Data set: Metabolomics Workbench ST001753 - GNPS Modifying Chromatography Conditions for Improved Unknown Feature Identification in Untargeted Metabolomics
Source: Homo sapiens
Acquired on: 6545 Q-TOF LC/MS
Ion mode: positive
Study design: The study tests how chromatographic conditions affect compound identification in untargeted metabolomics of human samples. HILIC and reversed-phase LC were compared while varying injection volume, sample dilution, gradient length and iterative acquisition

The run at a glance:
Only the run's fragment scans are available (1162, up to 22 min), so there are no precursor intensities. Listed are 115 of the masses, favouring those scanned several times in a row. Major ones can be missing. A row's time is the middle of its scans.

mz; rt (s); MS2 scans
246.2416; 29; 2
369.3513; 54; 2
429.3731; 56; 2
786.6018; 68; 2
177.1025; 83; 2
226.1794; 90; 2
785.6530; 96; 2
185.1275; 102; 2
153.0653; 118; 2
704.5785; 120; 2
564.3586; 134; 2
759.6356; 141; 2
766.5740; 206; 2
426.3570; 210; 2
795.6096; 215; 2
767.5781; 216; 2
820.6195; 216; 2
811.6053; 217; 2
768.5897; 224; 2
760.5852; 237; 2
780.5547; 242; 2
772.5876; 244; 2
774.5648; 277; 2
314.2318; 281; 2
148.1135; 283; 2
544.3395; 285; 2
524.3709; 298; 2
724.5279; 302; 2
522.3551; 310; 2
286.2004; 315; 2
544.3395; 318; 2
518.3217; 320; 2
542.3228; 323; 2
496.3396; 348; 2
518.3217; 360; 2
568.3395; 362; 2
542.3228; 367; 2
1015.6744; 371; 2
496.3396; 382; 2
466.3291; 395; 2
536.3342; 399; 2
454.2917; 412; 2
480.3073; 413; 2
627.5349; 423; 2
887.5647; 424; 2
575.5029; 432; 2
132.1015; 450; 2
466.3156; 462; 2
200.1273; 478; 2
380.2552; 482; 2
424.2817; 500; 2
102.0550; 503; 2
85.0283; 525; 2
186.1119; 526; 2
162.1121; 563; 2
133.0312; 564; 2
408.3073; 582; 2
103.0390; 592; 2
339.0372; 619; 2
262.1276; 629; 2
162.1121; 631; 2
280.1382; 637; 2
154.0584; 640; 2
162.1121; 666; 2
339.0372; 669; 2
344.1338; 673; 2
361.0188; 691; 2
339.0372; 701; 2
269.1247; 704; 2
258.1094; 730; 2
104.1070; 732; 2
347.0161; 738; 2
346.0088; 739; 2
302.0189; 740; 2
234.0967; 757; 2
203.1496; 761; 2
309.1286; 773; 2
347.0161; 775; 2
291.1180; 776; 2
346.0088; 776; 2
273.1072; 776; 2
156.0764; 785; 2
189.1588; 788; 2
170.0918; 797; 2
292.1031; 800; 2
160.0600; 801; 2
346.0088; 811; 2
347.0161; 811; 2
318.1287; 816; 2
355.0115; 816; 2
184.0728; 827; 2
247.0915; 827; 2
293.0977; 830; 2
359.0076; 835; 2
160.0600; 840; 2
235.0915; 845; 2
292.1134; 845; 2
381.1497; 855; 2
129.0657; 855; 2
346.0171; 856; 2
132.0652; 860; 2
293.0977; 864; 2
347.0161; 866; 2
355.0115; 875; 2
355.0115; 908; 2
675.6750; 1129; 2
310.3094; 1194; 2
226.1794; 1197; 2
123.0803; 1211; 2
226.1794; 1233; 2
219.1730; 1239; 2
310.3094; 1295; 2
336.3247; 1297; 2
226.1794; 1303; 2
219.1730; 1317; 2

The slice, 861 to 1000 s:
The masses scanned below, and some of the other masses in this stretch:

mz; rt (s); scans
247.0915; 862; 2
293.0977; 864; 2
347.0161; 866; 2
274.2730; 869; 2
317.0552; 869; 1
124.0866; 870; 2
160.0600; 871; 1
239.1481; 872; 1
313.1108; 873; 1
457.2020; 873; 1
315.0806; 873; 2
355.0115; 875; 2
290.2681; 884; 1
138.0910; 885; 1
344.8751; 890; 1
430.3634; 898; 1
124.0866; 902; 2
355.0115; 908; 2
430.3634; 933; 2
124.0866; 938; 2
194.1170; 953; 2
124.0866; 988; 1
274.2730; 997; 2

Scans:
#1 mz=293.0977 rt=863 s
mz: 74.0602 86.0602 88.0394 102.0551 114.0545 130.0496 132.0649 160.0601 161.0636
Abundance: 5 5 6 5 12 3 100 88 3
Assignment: EDTA, C10H16N2O8, [M+H]+, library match (level 2). SMILES O=C(O)CN(CCN(CC(=O)O)CC(=O)O)CC(=O)O A positional isomer or stereoisomer could give the same spectrum. Belongs to Organic acids and derivatives / Carboxylic acids and derivatives.
Assigned peaks:
160.0601 C6H10NO4+ (piece *CCN(CC(=O)O)CC(=O)O)
132.0649 C5H10NO3+
114.0545 C5H8NO2+
102.0551 C4H8NO2+
88.0394 C3H6NO2+
86.0602 C4H8NO+
74.0602 C3H8NO+

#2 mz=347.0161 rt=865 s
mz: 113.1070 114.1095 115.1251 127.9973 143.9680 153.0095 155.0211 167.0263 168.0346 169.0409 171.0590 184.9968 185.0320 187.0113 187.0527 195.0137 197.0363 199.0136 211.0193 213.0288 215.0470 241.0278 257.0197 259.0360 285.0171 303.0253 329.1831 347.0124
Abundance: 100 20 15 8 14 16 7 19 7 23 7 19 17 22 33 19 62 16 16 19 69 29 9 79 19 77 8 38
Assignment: Neutral losses: CO2 to 303.0253. By mass alone: 113.1070 C6H13N2+.

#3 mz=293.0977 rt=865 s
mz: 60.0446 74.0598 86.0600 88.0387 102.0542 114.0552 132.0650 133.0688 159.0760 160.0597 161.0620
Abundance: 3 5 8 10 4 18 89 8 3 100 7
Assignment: [M+H]+, C10H16N2O8, O=C(O)CN(CCN(CC(=O)O)CC(=O)O)CC(=O)O, EDTA [level 2]. Belongs to Organic acids and derivatives / Carboxylic acids and derivatives.
Assigned peaks:
160.0597 C6H10NO4+ (piece *CCN(CC(=O)O)CC(=O)O)
132.0650 C5H10NO3+
114.0552 C5H8NO2+
102.0542 C4H8NO2+
88.0387 C3H6NO2+
86.0600 C4H8NO+
74.0598 C3H8NO+
60.0446 C2H6NO+

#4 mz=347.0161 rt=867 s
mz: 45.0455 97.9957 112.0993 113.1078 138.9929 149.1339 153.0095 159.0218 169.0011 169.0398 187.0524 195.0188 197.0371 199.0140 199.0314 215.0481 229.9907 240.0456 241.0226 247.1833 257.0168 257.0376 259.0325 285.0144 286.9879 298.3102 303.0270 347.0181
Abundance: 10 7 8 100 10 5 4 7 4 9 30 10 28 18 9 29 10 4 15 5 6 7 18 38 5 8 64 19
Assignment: Neutral losses: CO2 to 303.0270. By mass alone: 113.1078 C6H13N2+. Ranked ion formulas (unconfirmed): C9H14N2NaO7P2+ 0.11.

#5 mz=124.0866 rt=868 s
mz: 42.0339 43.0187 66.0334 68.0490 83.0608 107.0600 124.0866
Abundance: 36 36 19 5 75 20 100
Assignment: The ion is C6H10N3+. Confidence 1.00.
Assigned peaks:
124.0866 C6H10N3+ precursor
107.0600 C6H7N2+ loss of NH3
83.0608 C4H7N2+ loss of C2H3N
68.0490 C4H6N+ loss of C2H4N2
66.0334 C4H4N+ loss of C2H6N2
42.0339 C2H4N+ loss of C4H6N2

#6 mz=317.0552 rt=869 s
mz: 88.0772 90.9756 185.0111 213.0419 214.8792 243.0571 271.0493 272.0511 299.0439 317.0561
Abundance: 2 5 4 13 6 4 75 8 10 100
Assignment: Neutral losses: H2O to 299.0439, CH2O2 to 271.0493.

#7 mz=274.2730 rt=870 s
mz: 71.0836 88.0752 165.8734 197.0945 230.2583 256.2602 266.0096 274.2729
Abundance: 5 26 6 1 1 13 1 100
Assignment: The ion is C16H36NO2+. Confidence 1.00.
Assigned peaks:
274.2729 C16H36NO2+ precursor
88.0752 C4H10NO+

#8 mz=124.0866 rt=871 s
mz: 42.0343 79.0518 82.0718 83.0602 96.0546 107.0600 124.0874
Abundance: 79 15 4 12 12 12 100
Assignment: The ion is C6H10N3+. Confidence 1.00.
Assigned peaks:
124.0874 C6H10N3+ precursor
107.0600 C6H7N2+ loss of NH3
96.0546 C4H6N3+ loss of C2H4
83.0602 C4H7N2+ loss of C2H3N
42.0343 C2H4N+ loss of C4H6N2

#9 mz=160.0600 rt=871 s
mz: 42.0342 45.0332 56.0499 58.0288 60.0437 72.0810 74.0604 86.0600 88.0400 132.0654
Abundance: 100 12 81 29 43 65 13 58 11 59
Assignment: The ion is C6H10NO4+. Confidence 0.99.
Assigned peaks:
132.0654 C5H10NO3+ loss of CO
88.0400 C3H6NO2+ loss of C3H4O2
86.0600 C4H8NO+ loss of C2H2O3
74.0604 C3H8NO+ loss of C3H2O3
72.0810 C4H10N+ loss of C2O4
60.0437 C2H6NO+
58.0288 C2H4NO+
56.0499 C3H6N+
45.0332 C2H5O+
42.0342 C2H4N+

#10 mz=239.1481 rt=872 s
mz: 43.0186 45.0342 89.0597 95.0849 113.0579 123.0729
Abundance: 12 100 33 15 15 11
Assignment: Tentatively pentaethylene glycol, OCCOCCOCCOCCOCCO or a related isomer (C10H22O6, [M+H]+). Confidence 0.50.
Assigned peaks:
95.0849 C7H11+
89.0597 C4H9O2+
45.0342 C2H5O+
43.0186 C2H3O+
Possible structures for C10H22O6 [M+H]+ (probability):
pentaethylene glycol, OCCOCCOCCOCCOCCO, p=25%
none of these, p=75%

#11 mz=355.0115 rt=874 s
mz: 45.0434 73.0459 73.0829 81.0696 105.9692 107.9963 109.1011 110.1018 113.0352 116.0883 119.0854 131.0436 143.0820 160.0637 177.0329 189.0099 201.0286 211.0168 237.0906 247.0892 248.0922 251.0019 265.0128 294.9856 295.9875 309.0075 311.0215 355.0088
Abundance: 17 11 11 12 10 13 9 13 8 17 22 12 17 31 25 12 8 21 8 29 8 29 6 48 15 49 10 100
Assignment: Neutral losses: CO2 to 311.0215, CH2O2 to 309.0075. By mass alone: 119.0854 C9H11+, 109.1011 C8H13+, 81.0696 C6H9+.

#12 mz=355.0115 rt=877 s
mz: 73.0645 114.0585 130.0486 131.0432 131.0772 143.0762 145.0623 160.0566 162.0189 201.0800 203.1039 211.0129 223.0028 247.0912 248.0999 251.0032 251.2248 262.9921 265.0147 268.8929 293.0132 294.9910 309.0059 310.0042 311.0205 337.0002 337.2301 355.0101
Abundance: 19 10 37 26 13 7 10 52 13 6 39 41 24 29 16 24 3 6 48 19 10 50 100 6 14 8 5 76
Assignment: Neutral losses: CO2 to 311.0205, CH2O2 to 309.0059, C2H4O2 to 294.9910.

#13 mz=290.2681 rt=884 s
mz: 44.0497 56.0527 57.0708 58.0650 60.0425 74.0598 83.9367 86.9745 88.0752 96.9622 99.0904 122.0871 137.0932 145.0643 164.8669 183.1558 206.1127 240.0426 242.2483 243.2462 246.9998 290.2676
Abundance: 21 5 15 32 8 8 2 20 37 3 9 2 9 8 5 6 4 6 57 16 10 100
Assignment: The ion is C16H36NO3+. Confidence 0.92.
Assigned peaks:
290.2676 C16H36NO3+ precursor
242.2483 C15H32NO+ loss of CH4O2
88.0752 C4H10NO+
74.0598 C3H8NO+
58.0650 C3H8N+
44.0497 C2H6N+
Possible structures for C16H32O3 [M+NH4]+ (probability):
16-hydroxypalmitic acid, O=C(O)CCCCCCCCCCCCCCCO, p=23%
hydroxyhexadecanoate, CCCCCCCCCCCCCCC(O)C(=O)O, p=4%
none of these, p=73%

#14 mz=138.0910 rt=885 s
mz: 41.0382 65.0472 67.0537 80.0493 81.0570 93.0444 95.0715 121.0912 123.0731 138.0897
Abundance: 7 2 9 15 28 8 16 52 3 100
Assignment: The ion is C8H12NO+. A better scan would help confirm this.

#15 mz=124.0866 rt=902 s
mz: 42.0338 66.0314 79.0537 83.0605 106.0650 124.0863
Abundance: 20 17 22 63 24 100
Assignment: The ion is C6H10N3+. Confidence 1.00.
Assigned peaks:
124.0863 C6H10N3+ precursor
83.0605 C4H7N2+ loss of C2H3N
42.0338 C2H4N+ loss of C4H6N2

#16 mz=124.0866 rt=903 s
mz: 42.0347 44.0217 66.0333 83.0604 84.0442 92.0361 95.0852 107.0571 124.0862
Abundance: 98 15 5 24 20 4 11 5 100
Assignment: Ion C6H10N3+, likely [M+H]+ of C6H9N3; structure open. Confidence 0.84.
Assigned peaks:
124.0862 C6H10N3+ precursor
83.0604 C4H7N2+ loss of C2H3N
66.0333 C4H4N+ loss of C2H6N2
42.0347 C2H4N+ loss of C4H6N2
Possible structures for C6H9N3 [M+H]+ (probability):
2,4,6-trimethyl-1,3,5-triazine, Cc1nc(C)nc(C)n1, p=16%
none of these, p=84%

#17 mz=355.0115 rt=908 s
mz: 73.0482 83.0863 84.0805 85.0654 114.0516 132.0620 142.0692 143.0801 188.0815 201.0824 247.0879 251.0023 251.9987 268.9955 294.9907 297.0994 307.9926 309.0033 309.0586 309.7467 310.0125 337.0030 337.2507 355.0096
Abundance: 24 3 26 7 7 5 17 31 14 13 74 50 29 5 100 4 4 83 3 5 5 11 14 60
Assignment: Neutral losses: C2H4O2 to 294.9907. By mass alone: 85.0654 C5H9O+, 84.0805 C5H10N+. Commonly read as 84.0805 (lysine or pipecolate immonium), though other structures fit.

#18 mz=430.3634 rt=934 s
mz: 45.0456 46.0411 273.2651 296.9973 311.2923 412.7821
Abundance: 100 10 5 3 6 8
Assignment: Ranked ion formulas (unconfirmed): C23H48N3O4+ 0.44.

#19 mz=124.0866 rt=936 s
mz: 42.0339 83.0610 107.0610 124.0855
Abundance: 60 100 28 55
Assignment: The ion is C6H10N3+. Confidence 1.00.
Assigned peaks:
124.0855 C6H10N3+ precursor
107.0610 C6H7N2+ loss of NH3
83.0610 C4H7N2+ loss of C2H3N
42.0339 C2H4N+ loss of C4H6N2

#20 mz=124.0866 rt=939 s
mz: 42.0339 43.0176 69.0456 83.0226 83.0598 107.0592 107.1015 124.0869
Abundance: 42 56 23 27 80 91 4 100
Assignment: The ion is C6H10N3+. Confidence 1.00.
Assigned peaks:
124.0869 C6H10N3+ precursor
107.0592 C6H7N2+ loss of NH3
83.0598 C4H7N2+ loss of C2H3N
42.0339 C2H4N+ loss of C4H6N2

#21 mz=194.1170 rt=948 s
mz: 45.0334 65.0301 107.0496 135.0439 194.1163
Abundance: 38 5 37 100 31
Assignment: The ion is C11H16NO2+. Confidence 0.98.
Assigned peaks:
194.1163 C11H16NO2+ precursor
135.0439 C8H7O2+ loss of C3H9N
107.0496 C7H7O+ loss of C4H9NO
45.0334 C2H5O+

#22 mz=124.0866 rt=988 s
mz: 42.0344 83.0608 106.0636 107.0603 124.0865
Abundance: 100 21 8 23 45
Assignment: The ion is C6H10N3+. Confidence 1.00.
Assigned peaks:
124.0865 C6H10N3+ precursor
107.0603 C6H7N2+ loss of NH3
83.0608 C4H7N2+ loss of C2H3N
42.0344 C2H4N+ loss of C4H6N2

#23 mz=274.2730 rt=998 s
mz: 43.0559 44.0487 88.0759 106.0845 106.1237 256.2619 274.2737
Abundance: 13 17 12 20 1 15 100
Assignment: The ion is C16H36NO2+. Confidence 1.00.
Assigned peaks:
274.2737 C16H36NO2+ precursor
256.2619 C16H34NO+ loss of H2O
88.0759 C4H10NO+
44.0487 C2H6N+

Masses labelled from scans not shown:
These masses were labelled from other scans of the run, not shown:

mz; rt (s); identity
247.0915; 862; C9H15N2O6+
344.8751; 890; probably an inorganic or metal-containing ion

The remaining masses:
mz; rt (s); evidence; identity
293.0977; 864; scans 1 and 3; putatively EDTA, C10H16N2O8 [M+H]+, usually a lab contaminant
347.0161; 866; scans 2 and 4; unknown
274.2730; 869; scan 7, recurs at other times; C16H36NO2+ (perhaps background, or a peak's tail)
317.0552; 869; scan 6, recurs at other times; unknown (perhaps background, or a peak's tail)
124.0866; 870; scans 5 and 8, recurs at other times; C6H10N3+ (perhaps background, or a peak's tail)
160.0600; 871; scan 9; C6H10NO4+
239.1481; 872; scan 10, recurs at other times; tentatively pentaethylene glycol or an isomer, C10H22O6 [M+H]+, usually a lab contaminant (perhaps background, or a peak's tail)
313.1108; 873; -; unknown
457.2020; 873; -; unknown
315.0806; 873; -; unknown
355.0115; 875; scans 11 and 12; unknown
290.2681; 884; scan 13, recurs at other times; C16H36NO3+ (perhaps background, or a peak's tail)
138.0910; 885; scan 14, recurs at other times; probably C8H12NO+ (perhaps background, or a peak's tail)
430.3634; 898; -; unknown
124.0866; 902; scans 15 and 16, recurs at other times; probably C6H9N3 [M+H]+ (perhaps background, or a peak's tail)
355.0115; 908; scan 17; unknown
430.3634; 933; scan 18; unknown
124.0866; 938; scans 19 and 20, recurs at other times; C6H10N3+ (perhaps background, or a peak's tail)
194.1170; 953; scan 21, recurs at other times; C11H16NO2+ (perhaps background, or a peak's tail)
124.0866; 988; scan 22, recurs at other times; C6H10N3+ (perhaps background, or a peak's tail)
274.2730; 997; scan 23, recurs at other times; C16H36NO2+ (perhaps background, or a peak's tail)